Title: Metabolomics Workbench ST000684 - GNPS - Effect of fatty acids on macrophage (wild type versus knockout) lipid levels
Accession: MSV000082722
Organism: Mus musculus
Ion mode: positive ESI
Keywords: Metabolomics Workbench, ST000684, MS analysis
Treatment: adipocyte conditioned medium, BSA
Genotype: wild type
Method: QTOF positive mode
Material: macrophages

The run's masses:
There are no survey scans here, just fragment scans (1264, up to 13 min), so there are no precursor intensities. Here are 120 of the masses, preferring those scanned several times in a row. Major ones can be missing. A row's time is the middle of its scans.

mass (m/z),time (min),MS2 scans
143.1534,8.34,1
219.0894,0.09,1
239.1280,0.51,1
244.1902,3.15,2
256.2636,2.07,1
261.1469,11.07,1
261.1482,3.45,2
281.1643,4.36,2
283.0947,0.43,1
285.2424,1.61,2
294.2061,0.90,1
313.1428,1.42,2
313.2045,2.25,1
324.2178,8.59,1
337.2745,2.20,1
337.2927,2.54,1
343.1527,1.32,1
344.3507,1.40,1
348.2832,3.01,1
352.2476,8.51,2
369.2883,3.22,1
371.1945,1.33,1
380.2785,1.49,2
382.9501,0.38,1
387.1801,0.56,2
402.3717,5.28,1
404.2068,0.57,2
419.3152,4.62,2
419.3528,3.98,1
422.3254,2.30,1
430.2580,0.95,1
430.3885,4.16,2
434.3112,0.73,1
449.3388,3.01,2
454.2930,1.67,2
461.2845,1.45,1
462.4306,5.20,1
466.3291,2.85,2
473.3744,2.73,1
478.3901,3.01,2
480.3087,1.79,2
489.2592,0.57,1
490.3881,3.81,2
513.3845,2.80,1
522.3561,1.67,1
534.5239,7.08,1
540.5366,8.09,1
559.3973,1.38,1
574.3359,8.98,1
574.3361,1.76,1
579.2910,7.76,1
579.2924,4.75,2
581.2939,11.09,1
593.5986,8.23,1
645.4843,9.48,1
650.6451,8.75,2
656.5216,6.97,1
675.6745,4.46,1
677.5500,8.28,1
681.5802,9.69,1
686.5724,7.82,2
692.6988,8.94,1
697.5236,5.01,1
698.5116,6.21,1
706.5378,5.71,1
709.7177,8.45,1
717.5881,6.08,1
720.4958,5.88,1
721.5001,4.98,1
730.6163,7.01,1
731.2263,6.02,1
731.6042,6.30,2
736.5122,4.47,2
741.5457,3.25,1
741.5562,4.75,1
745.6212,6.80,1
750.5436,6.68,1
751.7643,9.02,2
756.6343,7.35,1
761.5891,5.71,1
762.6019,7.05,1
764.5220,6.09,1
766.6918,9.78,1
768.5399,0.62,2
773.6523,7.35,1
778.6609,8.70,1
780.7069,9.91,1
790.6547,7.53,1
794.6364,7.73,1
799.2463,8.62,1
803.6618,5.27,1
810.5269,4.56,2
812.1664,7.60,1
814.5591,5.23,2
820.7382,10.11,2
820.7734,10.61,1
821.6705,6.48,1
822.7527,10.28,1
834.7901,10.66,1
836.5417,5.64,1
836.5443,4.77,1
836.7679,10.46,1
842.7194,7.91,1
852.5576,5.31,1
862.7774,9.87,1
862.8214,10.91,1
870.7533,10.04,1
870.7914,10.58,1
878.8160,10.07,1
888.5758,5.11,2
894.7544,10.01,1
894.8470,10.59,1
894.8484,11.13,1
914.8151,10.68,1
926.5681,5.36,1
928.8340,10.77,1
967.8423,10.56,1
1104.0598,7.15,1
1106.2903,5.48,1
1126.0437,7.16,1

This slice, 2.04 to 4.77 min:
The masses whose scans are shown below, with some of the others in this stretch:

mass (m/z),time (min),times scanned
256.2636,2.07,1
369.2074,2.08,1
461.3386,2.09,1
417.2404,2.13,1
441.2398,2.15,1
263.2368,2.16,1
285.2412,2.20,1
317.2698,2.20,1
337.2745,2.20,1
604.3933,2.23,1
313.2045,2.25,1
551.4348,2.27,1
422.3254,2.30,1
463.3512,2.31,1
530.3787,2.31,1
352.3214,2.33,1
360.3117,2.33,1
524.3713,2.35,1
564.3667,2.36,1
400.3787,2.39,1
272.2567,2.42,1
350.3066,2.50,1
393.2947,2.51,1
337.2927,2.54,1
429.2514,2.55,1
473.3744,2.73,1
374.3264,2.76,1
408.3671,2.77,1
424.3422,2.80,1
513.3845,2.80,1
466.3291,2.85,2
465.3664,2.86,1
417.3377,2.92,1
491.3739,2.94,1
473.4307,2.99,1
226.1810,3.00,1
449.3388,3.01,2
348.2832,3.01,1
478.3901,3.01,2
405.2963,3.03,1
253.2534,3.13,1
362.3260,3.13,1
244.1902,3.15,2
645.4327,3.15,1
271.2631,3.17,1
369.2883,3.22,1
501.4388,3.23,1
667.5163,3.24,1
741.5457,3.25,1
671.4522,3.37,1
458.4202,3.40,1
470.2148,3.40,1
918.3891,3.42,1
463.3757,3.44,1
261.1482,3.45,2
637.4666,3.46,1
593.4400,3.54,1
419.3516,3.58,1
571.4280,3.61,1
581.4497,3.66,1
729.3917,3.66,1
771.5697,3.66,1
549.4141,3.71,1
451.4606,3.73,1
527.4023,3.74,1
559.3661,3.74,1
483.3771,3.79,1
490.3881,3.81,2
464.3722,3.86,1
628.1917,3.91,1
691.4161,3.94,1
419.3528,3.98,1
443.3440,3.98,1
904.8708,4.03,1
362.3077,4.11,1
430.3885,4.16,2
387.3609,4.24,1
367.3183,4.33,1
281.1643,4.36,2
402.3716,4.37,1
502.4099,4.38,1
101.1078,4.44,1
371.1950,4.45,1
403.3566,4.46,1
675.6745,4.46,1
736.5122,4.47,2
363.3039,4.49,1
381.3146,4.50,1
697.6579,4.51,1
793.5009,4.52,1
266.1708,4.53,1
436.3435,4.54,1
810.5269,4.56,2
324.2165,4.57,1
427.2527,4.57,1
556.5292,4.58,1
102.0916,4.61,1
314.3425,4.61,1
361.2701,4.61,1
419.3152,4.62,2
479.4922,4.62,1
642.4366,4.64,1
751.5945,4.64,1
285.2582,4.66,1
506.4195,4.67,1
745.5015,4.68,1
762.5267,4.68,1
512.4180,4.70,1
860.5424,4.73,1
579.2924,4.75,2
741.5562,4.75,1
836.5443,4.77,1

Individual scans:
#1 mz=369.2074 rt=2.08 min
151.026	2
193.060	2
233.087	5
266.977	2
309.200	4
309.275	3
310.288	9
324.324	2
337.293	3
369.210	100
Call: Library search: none. No formula scored well.

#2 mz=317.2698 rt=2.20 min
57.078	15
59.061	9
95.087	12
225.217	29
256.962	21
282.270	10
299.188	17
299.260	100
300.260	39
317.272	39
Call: Tentative composition C18H37O4+.

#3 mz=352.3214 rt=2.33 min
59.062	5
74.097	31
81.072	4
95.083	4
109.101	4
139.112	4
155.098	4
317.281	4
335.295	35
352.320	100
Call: Tentative composition C22H42NO2+.
Peak assignments:
- m/z 74.097 C4H12N+
- m/z 109.101 C8H13+
- m/z 139.112 C9H15O+
- m/z 335.295 C22H39O2+ (NH3 lost)
- m/z 352.320 precursor

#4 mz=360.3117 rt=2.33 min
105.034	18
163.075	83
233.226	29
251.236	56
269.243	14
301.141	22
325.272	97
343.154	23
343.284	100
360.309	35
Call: C20H42NO4+; most likely C20H38O4 as [M+NH4]+. No structure assigned. Class: Glycerolipids.
Peak assignments:
- m/z 105.034 C7H5O+
- m/z 233.226 C17H29+
- m/z 251.236 C17H31O+
- m/z 325.272 C20H37O3+ (H2O + NH3 lost)
- m/z 343.284 C20H39O4+ (NH3 lost)
- m/z 360.309 precursor

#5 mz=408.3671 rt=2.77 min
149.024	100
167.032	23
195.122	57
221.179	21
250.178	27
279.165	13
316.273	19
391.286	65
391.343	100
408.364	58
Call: Tentative composition C22H50NO5+. This scan alone may not settle the call.

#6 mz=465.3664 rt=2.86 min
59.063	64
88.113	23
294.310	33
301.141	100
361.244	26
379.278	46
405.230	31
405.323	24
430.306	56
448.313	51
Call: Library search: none. No formula scored well. By mass alone: 88.113 C5H14N+.

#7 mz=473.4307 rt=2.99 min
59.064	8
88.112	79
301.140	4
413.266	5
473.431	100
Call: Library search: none. Ranked ion formulas (unconfirmed): C27H57N2O4+ 0.30. By mass alone: 88.112 C5H14N+.

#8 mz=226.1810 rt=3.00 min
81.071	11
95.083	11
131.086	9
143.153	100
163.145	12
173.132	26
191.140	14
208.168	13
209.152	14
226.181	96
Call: Composition C13H24NO2+; not identified further. This scan alone may not settle the call.

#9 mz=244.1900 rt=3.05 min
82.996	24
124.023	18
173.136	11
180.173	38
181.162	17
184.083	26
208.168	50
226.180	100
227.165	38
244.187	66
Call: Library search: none. Ranked ion formulas (unconfirmed): C13H26NO3+ 0.91. The first would be C13H25NO3 as [M+H]+. Under C13H26NO3+: fragments: 227.165 C13H23O3+, 226.180 C13H24NO2+, 208.168 C13H22NO+, 180.173 C12H22N+. Losses from the precursor: H2O to 226.180, 2 H2O to 208.168, CH2O2 + H2O to 180.173.

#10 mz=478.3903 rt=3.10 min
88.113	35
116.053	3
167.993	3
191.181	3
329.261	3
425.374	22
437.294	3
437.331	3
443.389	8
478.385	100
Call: Tentative composition C29H52NO4+.

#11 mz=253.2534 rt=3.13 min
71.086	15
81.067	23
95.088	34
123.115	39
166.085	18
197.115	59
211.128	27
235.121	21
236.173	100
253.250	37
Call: Tentative composition C17H33O+. Possibly formed in the source.

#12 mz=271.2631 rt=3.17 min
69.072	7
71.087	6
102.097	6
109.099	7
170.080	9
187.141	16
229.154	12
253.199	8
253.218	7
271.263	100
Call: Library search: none. No formula scored well.

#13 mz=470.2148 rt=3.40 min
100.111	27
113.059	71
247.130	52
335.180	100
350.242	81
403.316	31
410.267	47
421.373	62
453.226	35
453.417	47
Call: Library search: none. No formula scored well. By mass alone: 100.111 C6H14N+.

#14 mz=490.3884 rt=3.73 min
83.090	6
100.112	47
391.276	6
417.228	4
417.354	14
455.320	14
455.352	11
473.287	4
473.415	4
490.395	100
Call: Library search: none. No formula scored well. Losses from the precursor: H2O + NH3 to 455.352. By mass alone: 100.112 C6H14N+.

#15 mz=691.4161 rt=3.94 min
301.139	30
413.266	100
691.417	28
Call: Tentative composition C40H60NaO8+.
Peak assignments:
- m/z 301.139 C16H22NaO4+
- m/z 691.417 precursor

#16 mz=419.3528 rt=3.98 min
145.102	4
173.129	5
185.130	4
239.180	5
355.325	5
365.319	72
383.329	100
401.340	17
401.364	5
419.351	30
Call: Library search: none. Ranked ion formulas (unconfirmed): C27H47O3+ 0.94. Under C27H47O3+: assigned product ions: 401.340 C27H45O2+, 383.329 C27H43O+, 365.319 C27H41+. Losses from the precursor: 3 H2O to 365.319.

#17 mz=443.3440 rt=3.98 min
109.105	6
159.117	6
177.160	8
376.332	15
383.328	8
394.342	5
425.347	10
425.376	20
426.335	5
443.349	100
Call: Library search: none. No formula scored well. By mass alone: 159.117 C12H15+.

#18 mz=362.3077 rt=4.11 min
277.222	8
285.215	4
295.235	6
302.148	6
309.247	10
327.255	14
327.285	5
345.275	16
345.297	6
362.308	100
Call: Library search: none. No formula scored well.

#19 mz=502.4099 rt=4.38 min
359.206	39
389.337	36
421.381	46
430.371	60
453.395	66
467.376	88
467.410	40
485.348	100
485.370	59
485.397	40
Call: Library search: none. No formula scored well.

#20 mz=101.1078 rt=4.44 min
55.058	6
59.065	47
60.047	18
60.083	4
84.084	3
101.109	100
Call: C5H13N2+; most likely C5H12N2 as [M+H]+. No structure assigned.

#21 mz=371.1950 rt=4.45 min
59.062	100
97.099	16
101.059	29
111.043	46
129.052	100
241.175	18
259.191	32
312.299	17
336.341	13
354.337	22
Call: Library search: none. No formula scored well.

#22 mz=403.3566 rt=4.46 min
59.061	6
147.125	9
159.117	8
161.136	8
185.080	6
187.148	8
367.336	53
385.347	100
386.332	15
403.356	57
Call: C27H47O2+; most likely C27H46O2 as [M+H]+. No structure assigned. Class: Steroids and steroid derivatives.
Structure candidates for C27H46O2 [M+H]+, most likely first:
- 5Alpha-Cholestan-3Beta-Ol-6-One, CC(C)CCCC(C)C1CCC2C3CC(=O)C4CC(O)CCC4(C)C3CCC12C (0.09)
- CC(C)CCCC(C)C1CC(O)C2C3=C(CCC12C)C1(C)CCC(O)CC1CC3 (0.07)
- 7alpha-Hydroxycholesterol, CC(C)CCCC(C)C1CCC2C3C(O)C=C4CC(O)CCC4(C)C3CCC12C (0.07)
- CC(C)CCCC(C)C1CCC2C3CC=C4CC(O)CCC4(C)C3C(O)CC12C (0.04)
- CC(C)CCCC(C)C1CCC2C3CC4OC45CC(O)CCC5(C)C3CCC12C (0.04)
- none of these (0.69)
Peak assignments:
- m/z 159.117 C12H15+
- m/z 187.148 C14H19+
- m/z 367.336 C27H43+ (2 H2O lost)
- m/z 385.347 C27H45O+ (H2O lost)
- m/z 403.356 precursor

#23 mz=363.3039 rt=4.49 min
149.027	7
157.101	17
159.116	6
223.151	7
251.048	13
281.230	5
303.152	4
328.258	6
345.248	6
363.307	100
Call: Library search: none. No formula scored well. By mass alone: 157.101 C12H13+.

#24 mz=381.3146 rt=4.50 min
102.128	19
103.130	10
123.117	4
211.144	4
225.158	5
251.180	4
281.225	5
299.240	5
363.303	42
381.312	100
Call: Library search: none. No formula scored well. Losses from the precursor: H2O to 363.303. By mass alone: 123.117 C9H15+, 102.128 C6H16N+.

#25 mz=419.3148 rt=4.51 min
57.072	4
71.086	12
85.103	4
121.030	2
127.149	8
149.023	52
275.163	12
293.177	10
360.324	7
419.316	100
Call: Tentative composition C26H43O4+. This ion alone may not settle the call.
Peak assignments:
- m/z 71.086 C5H11+
- m/z 127.149 C9H19+
- m/z 149.023 C8H5O3+
- m/z 275.163 C17H23O3+
- m/z 419.316 precursor

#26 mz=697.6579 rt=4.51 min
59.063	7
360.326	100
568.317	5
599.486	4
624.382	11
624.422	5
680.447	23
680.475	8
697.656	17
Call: A weak lead: FA 22:1 amide, C22H43NO, [2M+Na]+. This ion alone may not settle the call.
Peak assignments:
- m/z 360.326 C24H42NO+
- m/z 697.656 precursor

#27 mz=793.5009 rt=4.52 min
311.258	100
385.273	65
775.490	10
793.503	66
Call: Tentative composition C44H74O10P+.
Peak assignments:
- m/z 311.258 C19H35O3+
- m/z 775.490 C44H72O9P+ (H2O lost)
- m/z 793.503 precursor

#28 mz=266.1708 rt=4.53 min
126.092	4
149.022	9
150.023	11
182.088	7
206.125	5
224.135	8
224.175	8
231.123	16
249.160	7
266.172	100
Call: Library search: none. No formula scored well.

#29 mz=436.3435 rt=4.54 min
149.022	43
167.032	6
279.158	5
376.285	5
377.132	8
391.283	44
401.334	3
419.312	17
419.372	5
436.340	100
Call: C26H46NO4+; most likely C26H42O4 as [M+NH4]+. No structure assigned. Class: Benzene and substituted derivatives. This scan alone may not settle the call.
Peak assignments:
- m/z 149.022 C8H5O3+
- m/z 279.158 C16H23O4+
- m/z 376.285 C23H38NO3+ (C3H8O lost)
- m/z 391.283 C24H39O4+ (C2H7N lost)
- m/z 436.340 precursor

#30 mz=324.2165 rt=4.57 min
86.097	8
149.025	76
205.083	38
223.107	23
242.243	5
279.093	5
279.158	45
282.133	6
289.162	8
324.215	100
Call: Tentative composition C18H30NO4+. This scan alone may not settle the call.

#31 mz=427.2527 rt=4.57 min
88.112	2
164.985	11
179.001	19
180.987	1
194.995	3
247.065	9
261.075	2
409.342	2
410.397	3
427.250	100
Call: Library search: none. No formula scored well. By mass alone: 88.112 C5H14N+.

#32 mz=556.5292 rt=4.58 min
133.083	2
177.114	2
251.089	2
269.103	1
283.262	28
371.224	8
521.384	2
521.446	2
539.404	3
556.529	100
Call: Tentative composition C34H70NO4+.
Peak assignments:
- m/z 283.262 C18H35O2+
- m/z 556.529 precursor

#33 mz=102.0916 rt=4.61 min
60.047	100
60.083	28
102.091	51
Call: Tentative composition C5H12NO+.

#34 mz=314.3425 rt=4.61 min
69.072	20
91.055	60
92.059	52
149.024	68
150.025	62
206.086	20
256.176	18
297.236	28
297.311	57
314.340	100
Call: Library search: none. No formula scored well. By mass alone: 91.055 C7H7+.

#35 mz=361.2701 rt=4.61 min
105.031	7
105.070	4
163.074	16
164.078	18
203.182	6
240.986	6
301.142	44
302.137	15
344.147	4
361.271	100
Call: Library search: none. No formula scored well. By mass alone: 105.070 C8H9+.

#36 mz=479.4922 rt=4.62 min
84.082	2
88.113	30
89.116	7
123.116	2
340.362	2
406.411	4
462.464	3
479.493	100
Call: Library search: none. Ranked ion formulas (unconfirmed): C31H63N2O+ 0.83. The first would be C31H62N2O as [M+H]+. Under C31H63N2O+: peaks explained: 462.464 C31H60NO+, 123.116 C9H15+, 88.113 C5H14N+. Losses from the precursor: NH3 to 462.464.

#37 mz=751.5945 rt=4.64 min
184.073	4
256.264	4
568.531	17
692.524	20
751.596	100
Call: A weak lead: SM 35:0;O4, C40H83N2O8P, [M+H]+.
Peak assignments:
- m/z 184.073 C5H15NO4P+
- m/z 256.264 C16H34NO+
- m/z 568.531 C35H70NO4+
- m/z 692.524 C37H75NO8P+ (C3H9N lost)
- m/z 751.596 precursor

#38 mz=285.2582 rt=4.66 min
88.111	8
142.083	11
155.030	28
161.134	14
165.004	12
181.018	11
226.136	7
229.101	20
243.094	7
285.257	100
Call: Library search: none. No formula scored well.

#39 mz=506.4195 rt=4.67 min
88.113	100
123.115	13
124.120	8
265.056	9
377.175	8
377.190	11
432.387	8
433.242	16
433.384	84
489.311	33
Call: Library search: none. No formula scored well. By mass alone: 88.113 C5H14N+.

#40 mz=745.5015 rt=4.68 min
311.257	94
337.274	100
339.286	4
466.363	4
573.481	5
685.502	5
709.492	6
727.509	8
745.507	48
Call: C40H74O10P+; most likely C40H73O10P as [M+H]+. No structure assigned. Class: Glycerophospholipids.
Peak assignments:
- m/z 311.257 C19H35O3+
- m/z 337.274 C21H37O3+
- m/z 745.507 precursor

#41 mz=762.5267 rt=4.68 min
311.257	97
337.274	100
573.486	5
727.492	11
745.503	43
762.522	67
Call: Elutes with scan 40, and together they fit one molecule, C40H73O10P, as [M+H]+ there and [M+NH4]+ here. So this ion is probably C40H77NO10P+.
Peak assignments:
- m/z 311.257 C19H35O3+
- m/z 337.274 C21H37O3+
- m/z 573.486 C37H65O4+
- m/z 727.492 C40H72O9P+ (H2O + NH3 lost)
- m/z 745.503 C40H74O10P+ (NH3 lost)
- m/z 762.522 precursor

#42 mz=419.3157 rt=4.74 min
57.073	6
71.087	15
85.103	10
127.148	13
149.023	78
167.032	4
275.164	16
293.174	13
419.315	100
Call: [M+H]+ of C26H42O4; probably Diisononyl phthalate, CC(C)CCCCCCOC(=O)c1ccccc1C(=O)OCCCCCCC(C)C or a near isomer. Class: Benzene and substituted derivatives.
Peak assignments:
- m/z 127.148 C9H19+
- m/z 149.023 C8H5O3+
- m/z 275.164 C17H23O3+
- m/z 293.174 C17H25O4+
- m/z 419.315 precursor

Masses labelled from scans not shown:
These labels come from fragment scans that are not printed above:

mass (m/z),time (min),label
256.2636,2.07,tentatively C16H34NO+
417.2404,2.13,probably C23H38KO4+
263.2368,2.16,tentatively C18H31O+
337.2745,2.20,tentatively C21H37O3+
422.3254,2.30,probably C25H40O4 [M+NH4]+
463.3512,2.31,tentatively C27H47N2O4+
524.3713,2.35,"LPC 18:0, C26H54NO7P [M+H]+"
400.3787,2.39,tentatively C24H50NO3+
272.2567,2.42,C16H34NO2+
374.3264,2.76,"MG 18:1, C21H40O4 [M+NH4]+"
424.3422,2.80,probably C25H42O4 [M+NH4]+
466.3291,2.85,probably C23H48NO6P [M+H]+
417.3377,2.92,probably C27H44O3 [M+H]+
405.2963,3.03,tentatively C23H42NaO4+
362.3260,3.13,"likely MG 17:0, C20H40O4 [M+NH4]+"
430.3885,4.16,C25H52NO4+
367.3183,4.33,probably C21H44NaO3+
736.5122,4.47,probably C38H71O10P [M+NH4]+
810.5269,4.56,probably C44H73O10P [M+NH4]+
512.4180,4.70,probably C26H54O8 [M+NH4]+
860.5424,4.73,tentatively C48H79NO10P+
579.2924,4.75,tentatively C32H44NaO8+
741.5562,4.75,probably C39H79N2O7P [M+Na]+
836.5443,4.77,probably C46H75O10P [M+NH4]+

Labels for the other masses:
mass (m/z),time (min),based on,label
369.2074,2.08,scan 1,no label
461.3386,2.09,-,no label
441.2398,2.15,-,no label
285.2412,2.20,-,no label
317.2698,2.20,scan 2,tentatively C18H37O4+
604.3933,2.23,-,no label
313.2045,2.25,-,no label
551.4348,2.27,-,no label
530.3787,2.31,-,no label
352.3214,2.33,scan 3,tentatively C22H42NO2+
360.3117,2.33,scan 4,probably C20H38O4 [M+NH4]+
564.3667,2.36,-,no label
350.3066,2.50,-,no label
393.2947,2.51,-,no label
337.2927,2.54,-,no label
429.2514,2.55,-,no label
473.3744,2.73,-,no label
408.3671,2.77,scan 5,tentatively C22H50NO5+
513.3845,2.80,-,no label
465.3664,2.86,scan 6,no label
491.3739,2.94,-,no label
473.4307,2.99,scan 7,no label
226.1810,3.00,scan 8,probably C13H24NO2+
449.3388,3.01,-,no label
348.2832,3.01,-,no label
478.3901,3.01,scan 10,tentatively C29H52NO4+
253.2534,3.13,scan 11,tentatively C17H33O+
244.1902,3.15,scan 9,no label
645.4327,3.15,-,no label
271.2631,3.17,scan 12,no label
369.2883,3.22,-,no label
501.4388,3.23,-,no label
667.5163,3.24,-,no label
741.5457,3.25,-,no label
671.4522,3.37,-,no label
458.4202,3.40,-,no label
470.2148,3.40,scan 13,no label
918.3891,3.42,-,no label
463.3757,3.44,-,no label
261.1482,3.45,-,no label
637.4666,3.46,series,"probably an ethoxylated polymer, one of a series 44.026 Da apart in neutral mass"
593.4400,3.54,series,"probably an ethoxylated polymer, one of a series 44.026 Da apart in neutral mass"
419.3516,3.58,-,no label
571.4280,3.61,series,"probably an ethoxylated polymer, one of a series 44.026 Da apart in neutral mass"
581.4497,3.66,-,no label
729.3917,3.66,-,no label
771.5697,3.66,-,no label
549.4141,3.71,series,"probably an ethoxylated polymer, one of a series 44.026 Da apart in neutral mass"
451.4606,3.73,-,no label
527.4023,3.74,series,"probably an ethoxylated polymer, one of a series 44.026 Da apart in neutral mass"
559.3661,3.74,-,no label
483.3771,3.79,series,"probably an ethoxylated polymer, one of a series 44.026 Da apart in neutral mass"
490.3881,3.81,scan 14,no label
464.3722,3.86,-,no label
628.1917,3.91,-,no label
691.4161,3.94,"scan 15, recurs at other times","tentatively C40H60NaO8+ (perhaps background, or a peak's tail)"
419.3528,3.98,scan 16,no label
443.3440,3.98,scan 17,no label
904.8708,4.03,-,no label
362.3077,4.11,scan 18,no label
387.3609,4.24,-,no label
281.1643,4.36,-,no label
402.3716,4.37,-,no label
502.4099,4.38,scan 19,no label
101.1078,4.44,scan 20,probably C5H12N2 [M+H]+
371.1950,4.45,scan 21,no label
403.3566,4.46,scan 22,probably C27H46O2 [M+H]+
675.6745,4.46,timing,"probably [2M+H]+ of the molecule that gives 697.6579 (tentatively FA 22:1 amide), usually a lab contaminant"
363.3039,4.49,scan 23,no label
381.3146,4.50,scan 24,no label
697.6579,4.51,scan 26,"tentatively FA 22:1 amide, C22H43NO [2M+Na]+, usually a lab contaminant"
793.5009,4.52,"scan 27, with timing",probably [M+H]+ of the molecule that gives 810.5269 (C44H73O10P)
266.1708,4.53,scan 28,no label
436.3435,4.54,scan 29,probably C26H42O4 [M+NH4]+
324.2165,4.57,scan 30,tentatively C18H30NO4+
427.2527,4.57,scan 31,no label
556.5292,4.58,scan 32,tentatively C34H70NO4+
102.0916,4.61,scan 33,tentatively C5H12NO+
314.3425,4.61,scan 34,no label
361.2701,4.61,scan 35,no label
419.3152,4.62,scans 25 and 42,"likely Diisononyl phthalate or an isomer, C26H42O4 [M+H]+, usually a lab contaminant"
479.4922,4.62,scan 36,no label
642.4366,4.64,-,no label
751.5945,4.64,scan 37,"tentatively SM 35:0;O4, C40H83N2O8P [M+H]+"
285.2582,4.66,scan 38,no label
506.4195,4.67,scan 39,no label
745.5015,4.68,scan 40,probably C40H73O10P [M+H]+
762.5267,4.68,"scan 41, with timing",probably [M+NH4]+ of the molecule that gives 745.5015 (C40H73O10P)

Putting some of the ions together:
- At 4.51 min, 2 masses probably come from one molecule, tentatively FA 22:1 amide (C22H43NO), usually a lab contaminant: 697.6579 [2M+Na]+ and 675.6745 [2M+H]+.
- At 4.56 min, 2 masses probably come from one molecule, C44H73O10P: 810.5269 [M+NH4]+ and 793.5009 [M+H]+.
- At 4.68 min, 2 masses probably come from one molecule, C40H73O10P: 745.5015 [M+H]+ and 762.5267 [M+NH4]+.